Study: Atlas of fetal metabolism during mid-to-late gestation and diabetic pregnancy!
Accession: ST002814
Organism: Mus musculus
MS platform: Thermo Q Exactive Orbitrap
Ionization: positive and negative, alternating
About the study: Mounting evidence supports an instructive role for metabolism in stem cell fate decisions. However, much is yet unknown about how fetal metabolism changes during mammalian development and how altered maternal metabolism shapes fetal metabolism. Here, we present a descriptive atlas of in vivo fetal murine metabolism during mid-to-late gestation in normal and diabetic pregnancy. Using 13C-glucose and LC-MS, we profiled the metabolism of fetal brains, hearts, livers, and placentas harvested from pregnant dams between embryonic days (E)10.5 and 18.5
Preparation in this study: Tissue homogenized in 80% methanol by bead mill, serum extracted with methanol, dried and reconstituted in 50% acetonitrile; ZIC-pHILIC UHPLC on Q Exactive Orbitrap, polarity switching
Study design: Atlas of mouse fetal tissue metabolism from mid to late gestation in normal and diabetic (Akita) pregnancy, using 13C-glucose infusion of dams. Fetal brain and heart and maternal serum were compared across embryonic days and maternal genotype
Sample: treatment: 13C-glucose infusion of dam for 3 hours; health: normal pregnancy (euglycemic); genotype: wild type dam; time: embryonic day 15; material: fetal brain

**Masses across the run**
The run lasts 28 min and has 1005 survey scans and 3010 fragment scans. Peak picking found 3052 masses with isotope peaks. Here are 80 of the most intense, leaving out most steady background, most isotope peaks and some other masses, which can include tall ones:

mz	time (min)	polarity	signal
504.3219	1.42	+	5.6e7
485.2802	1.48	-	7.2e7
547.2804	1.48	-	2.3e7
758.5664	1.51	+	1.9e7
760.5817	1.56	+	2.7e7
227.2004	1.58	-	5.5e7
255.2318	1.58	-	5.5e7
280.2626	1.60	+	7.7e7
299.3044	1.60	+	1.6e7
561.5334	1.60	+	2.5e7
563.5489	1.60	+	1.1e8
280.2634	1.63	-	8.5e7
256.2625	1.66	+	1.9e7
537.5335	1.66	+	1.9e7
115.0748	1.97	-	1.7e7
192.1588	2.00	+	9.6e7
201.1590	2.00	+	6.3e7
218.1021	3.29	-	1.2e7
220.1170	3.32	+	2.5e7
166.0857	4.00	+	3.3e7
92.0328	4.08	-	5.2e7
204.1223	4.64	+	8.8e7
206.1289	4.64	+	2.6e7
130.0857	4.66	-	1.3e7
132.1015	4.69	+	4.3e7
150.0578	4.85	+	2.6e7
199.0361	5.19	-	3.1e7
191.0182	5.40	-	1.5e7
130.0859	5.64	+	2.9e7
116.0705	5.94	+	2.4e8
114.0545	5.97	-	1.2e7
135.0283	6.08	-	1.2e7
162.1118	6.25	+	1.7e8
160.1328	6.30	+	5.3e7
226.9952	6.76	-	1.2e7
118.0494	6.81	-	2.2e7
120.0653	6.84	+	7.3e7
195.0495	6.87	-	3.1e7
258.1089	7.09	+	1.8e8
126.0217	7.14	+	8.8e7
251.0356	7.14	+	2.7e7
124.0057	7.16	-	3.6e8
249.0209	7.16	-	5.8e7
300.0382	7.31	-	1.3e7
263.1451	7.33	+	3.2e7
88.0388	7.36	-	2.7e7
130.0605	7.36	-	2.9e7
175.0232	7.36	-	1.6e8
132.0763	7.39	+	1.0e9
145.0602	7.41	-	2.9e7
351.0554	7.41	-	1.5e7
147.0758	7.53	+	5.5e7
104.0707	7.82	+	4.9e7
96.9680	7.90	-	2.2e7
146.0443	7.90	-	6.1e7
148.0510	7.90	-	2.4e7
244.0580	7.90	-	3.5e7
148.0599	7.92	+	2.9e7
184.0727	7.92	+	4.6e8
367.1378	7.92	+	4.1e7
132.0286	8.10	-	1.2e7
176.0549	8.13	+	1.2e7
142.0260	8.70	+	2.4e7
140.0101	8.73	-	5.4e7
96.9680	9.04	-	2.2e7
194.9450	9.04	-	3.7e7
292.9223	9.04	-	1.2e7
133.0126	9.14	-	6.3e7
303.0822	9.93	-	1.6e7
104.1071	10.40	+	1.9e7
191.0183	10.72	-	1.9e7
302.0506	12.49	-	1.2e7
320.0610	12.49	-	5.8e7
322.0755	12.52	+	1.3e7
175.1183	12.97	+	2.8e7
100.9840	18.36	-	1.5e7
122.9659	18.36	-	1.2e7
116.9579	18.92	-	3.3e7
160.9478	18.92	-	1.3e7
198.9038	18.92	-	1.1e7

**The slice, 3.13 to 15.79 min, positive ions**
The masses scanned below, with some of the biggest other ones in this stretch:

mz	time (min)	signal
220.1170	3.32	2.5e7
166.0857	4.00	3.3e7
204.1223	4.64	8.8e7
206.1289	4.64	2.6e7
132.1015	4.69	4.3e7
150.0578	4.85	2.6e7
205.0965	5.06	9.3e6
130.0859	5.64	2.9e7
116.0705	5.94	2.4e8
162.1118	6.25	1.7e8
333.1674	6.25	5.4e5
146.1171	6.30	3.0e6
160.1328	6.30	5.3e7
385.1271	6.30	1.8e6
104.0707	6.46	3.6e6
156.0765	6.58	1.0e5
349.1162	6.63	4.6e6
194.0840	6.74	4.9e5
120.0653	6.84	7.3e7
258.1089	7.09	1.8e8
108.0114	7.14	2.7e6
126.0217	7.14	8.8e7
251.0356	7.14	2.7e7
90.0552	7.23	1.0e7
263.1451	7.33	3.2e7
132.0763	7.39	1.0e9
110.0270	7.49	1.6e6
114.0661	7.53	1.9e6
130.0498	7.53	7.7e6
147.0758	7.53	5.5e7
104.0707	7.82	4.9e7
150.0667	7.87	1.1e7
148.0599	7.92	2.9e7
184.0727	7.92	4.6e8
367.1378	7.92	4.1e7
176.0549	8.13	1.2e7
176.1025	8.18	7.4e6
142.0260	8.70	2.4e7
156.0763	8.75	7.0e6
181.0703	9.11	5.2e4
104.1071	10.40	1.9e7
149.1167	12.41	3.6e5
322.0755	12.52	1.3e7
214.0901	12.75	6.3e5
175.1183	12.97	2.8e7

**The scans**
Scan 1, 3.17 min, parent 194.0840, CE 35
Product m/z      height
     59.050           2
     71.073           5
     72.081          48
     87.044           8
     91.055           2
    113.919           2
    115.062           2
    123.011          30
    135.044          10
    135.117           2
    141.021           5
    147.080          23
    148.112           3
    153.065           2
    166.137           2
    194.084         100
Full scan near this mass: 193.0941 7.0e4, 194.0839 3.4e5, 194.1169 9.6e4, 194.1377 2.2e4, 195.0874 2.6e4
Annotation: Likely formula C7H17NO4S ([M+H-H2O]+, ion C7H16NO3S+). This scan alone may not settle the call.
Candidates for C7H17NO4S [M+H-H2O]+, with the chance of each:
  3-[2-hydroxypropyl(methyl)amino]propane-1-sulfonic acid, CC(O)CN(C)CCCS(=O)(=O)O 0.32
  something else 0.68
Peaks:
  72.081 C4H10N+ loss of C3H6O3S
  87.044 C4H7O2+ loss of C3H9NOS
  123.011 C3H7O3S+ loss of C4H9N
  194.084 C7H16NO3S+ precursor

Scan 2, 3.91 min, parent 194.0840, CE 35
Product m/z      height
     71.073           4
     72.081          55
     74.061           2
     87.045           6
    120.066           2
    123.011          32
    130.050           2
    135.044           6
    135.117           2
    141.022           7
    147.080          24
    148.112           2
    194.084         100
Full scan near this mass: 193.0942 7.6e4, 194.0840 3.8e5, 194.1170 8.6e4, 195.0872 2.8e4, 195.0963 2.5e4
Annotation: Tentative composition C7H16NO3S+.
Peaks:
  72.081 C4H10N+ loss of C3H6O3S
  87.045 C4H7O2+ loss of C3H9NOS
  123.011 C3H7O3S+ loss of C4H9N
  194.084 C7H16NO3S+ precursor

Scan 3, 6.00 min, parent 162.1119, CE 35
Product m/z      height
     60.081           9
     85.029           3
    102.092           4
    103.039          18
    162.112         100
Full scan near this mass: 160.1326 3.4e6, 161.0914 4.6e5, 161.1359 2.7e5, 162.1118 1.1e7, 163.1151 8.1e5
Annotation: Ion formula C7H16NO3+; adduct and structure open.
Peaks:
  60.081 C3H10N+ loss of C4H6O3
  85.029 C4H5O2+
  102.092 C5H12NO+ loss of C2H4O2
  103.039 C4H7O3+ loss of C3H9N
  162.112 C7H16NO3+ precursor

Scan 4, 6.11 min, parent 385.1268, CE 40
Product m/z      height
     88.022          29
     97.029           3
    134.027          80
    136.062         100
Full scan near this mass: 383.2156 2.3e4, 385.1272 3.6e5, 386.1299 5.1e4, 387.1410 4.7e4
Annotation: [M+H]+ of C14H20N6O5S: S-adenosylhomocysteine, Nc1ncnc2c1ncn2C1OC(CSCCC(N)C(=O)O)C(O)C1O.
Candidates for C14H20N6O5S [M+H]+, with the chance of each:
  S-adenosylhomocysteine, Nc1ncnc2c1ncn2C1OC(CSCCC(N)C(=O)O)C(O)C1O 0.91
  something else 0.09
Peaks:
  88.022 C3H6NS+
  134.027 C4H8NO2S+ (*SCCC(N)C(=O)O)
  136.062 C5H6N5+ protonated adenine

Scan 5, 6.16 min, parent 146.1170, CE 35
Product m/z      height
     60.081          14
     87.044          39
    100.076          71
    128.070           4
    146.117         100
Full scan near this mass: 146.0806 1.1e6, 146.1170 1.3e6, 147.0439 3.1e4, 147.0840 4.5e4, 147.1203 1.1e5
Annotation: Ion formula C7H16NO2+; adduct and structure open.
Peaks:
  60.081 C3H10N+ loss of C4H6O2
  87.044 C4H7O2+ loss of C3H9N
  100.076 C5H10NO+ loss of C2H6O
  146.117 C7H16NO2+ precursor

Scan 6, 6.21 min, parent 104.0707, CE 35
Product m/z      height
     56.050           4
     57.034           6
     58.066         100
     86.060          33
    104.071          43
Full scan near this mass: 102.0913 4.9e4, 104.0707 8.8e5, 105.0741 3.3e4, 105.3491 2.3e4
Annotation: Ion formula C4H10NO2+; adduct and structure open.
Peaks:
  57.034 C3H5O+ loss of CH5NO
  58.066 C3H8N+ loss of CH2O2
  86.060 C4H8NO+ loss of H2O
  104.071 C4H10NO2+ precursor

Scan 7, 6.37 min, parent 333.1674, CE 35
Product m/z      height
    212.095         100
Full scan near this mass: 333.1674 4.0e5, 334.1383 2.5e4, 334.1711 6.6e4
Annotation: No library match. Candidate ion formulas, none certain: C13H26N4O4P+ 0.31.

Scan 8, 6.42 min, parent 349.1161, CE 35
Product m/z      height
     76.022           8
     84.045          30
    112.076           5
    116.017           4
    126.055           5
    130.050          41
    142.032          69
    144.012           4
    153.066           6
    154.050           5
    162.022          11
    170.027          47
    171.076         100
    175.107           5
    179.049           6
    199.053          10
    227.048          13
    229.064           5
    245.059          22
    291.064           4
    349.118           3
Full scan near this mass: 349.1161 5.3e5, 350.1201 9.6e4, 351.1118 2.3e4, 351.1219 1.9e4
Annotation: Likely formula C12H20N4O6S ([M+H]+, ion C12H21N4O6S+). Likely class: Carboxylic acids and derivatives.
Peaks:
  76.022 C2H6NS+
  84.045 C4H6NO+
  112.076 C6H10NO+
  116.017 C4H6NOS+
  126.055 C6H8NO2+
  130.050 C5H8NO3+
  142.032 C6H8NOS+
  153.066 C7H9N2O2+ loss of C5H12N2O4S
  154.050 C7H8NO3+ loss of C5H13N3O3S
  162.022 C5H8NO3S+ loss of C7H13N3O3
  170.027 C7H8NO2S+ loss of C5H13N3O4
  171.076 C7H11N2O3+ loss of C5H10N2O3S
  175.107 C7H15N2O3+ loss of C5H6N2O3S
  179.049 C5H11N2O3S+ loss of C7H10N2O3
  199.053 C8H11N2O2S+ loss of C4H10N2O4
  227.048 C9H11N2O3S+ loss of C3H10N2O3
  229.064 C9H13N2O3S+ loss of C3H8N2O3
  245.059 C9H13N2O4S+ loss of C3H8N2O2
  291.064 C10H15N2O6S+ loss of C2H6N2
  349.118 C12H21N4O6S+ precursor

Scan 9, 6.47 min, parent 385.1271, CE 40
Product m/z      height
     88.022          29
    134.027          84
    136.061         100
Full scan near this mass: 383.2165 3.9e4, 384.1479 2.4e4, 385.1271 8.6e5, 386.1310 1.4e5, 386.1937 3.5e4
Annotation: [M+H]+ of C14H20N6O5S: S-adenosylhomocysteine, Nc1ncnc2c1ncn2C1OC(CSCCC(N)C(=O)O)C(O)C1O. Likely class: 5'-deoxyribonucleosides.
Candidates for C14H20N6O5S [M+H]+, with the chance of each:
  S-adenosylhomocysteine, Nc1ncnc2c1ncn2C1OC(CSCCC(N)C(=O)O)C(O)C1O 0.91
  something else 0.09
Peaks:
  88.022 C3H6NS+
  134.027 C4H8NO2S+ (*SCCC(N)C(=O)O)
  136.061 C5H6N5+ protonated adenine

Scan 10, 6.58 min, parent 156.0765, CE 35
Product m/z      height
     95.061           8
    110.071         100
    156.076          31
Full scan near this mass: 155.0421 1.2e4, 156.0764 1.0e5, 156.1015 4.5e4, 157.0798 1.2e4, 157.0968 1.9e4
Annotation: [M+H]+ of C6H9N3O2: histidine, NC(Cc1c[nH]cn1)C(=O)O. Likely class: Carboxylic acids and derivatives.
Candidates for C6H9N3O2 [M+H]+, with the chance of each:
  histidine, NC(Cc1c[nH]cn1)C(=O)O 0.95
  something else 0.05
Peaks:
  95.061 C5H7N2+ loss of CH3NO2
  110.071 C5H8N3+ histidine immonium
  156.076 C6H10N3O2+ precursor

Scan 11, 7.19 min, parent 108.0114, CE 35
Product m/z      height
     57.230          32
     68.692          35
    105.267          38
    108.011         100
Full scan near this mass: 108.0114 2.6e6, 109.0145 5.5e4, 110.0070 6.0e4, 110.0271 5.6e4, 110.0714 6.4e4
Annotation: Tentative composition C2H6NO2S+. Possibly formed in the source. Much of the strong signal is not assigned to this ion.

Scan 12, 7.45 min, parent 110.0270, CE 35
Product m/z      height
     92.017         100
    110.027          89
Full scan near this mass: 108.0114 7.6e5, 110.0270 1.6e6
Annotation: [M+H]+ of C2H7NO2S, probably Hypotaurine, NCCS(=O)O.
Candidates for C2H7NO2S [M+H]+, with the chance of each:
  Hypotaurine, NCCS(=O)O 0.77
  something else 0.23
Peaks:
  92.017 C2H6NOS+ loss of H2O
  110.027 C2H8NO2S+ precursor

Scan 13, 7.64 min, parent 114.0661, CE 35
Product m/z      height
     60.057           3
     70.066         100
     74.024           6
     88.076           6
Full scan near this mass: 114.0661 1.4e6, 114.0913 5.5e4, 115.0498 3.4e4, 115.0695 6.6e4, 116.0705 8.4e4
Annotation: Likely formula C4H7N3O ([M+H]+, ion C4H8N3O+).

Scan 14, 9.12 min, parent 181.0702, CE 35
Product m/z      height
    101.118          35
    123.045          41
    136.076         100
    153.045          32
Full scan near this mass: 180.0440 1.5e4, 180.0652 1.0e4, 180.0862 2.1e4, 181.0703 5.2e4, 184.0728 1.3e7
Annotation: Tentative composition C6H13O6+. Much of the strong signal is not assigned to this ion.

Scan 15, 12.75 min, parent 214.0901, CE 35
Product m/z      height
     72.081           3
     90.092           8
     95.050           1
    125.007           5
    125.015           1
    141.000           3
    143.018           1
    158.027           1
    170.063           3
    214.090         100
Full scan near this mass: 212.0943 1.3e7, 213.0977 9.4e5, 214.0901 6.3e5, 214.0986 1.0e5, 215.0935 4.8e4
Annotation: Tentative composition C7H18NO4S+. What was isolated is the M+2 isotope of that ion.

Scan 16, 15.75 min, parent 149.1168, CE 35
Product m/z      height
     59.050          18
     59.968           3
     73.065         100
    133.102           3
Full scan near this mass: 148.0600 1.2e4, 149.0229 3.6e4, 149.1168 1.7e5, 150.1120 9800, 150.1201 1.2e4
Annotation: Ion formula C7H17O3+; adduct and structure open. Likely class: Organooxygen compounds.
Peaks:
  59.050 C3H7O+ loss of C4H10O2
  73.065 C4H9O+ loss of C3H8O2

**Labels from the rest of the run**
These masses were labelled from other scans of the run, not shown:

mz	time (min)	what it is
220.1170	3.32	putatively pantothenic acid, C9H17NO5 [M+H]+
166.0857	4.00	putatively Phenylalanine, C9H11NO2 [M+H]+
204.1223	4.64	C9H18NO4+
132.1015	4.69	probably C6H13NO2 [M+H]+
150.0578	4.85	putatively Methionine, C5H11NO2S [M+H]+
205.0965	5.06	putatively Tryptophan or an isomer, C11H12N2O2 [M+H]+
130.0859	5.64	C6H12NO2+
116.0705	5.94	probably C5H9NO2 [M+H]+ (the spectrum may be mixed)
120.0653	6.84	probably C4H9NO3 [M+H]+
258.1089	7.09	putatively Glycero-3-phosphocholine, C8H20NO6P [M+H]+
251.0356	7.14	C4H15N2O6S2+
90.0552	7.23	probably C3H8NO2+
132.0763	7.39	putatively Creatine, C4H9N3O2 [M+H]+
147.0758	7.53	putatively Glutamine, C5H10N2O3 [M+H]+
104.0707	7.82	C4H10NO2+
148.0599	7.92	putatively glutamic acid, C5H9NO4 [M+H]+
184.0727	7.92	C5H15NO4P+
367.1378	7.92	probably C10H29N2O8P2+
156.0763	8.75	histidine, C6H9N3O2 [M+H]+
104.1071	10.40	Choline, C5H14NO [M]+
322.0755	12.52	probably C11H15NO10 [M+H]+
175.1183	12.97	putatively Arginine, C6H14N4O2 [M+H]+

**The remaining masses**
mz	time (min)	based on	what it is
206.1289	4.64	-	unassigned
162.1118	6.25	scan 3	C7H16NO3+
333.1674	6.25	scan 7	unassigned
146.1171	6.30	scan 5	C7H16NO2+
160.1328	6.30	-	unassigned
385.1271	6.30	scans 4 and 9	S-adenosylhomocysteine, C14H20N6O5S [M+H]+
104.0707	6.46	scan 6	C4H10NO2+
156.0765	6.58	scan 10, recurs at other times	histidine, C6H9N3O2 [M+H]+ (perhaps background, or a peak's tail)
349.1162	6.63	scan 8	probably C12H20N4O6S [M+H]+
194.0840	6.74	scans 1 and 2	probably C7H17NO4S [M+H-H2O]+
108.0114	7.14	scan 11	tentatively C2H6NO2S+ (the spectrum may be mixed)
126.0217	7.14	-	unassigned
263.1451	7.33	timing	probably [2M+H]+ of the molecule that gives 132.0763 (putatively Creatine)
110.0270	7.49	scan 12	likely Hypotaurine, C2H7NO2S [M+H]+
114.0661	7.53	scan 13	probably C4H7N3O [M+H]+
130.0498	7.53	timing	probably [M+H-NH3]+ of the molecule that gives 147.0758 (putatively Glutamine)
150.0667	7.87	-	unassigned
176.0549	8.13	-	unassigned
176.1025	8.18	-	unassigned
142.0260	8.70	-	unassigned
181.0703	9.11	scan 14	tentatively C6H13O6+ (the spectrum may be mixed)
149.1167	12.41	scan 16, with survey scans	probably an isotope peak of 147.1123, and not the ion that its scan alone suggests
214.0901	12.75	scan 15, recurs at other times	perhaps an isotope peak of C7H18NO4S+ (perhaps background, or a peak's tail)

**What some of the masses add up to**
- At 7.39 min, 2 masses probably come from one molecule, putatively Creatine (C4H9N3O2): 132.0763 [M+H]+ and 263.1451 [2M+H]+.
- At 7.53 min, 2 masses probably come from one molecule, putatively Glutamine (C5H10N2O3): 147.0758 [M+H]+ and 130.0498 [M+H-NH3]+.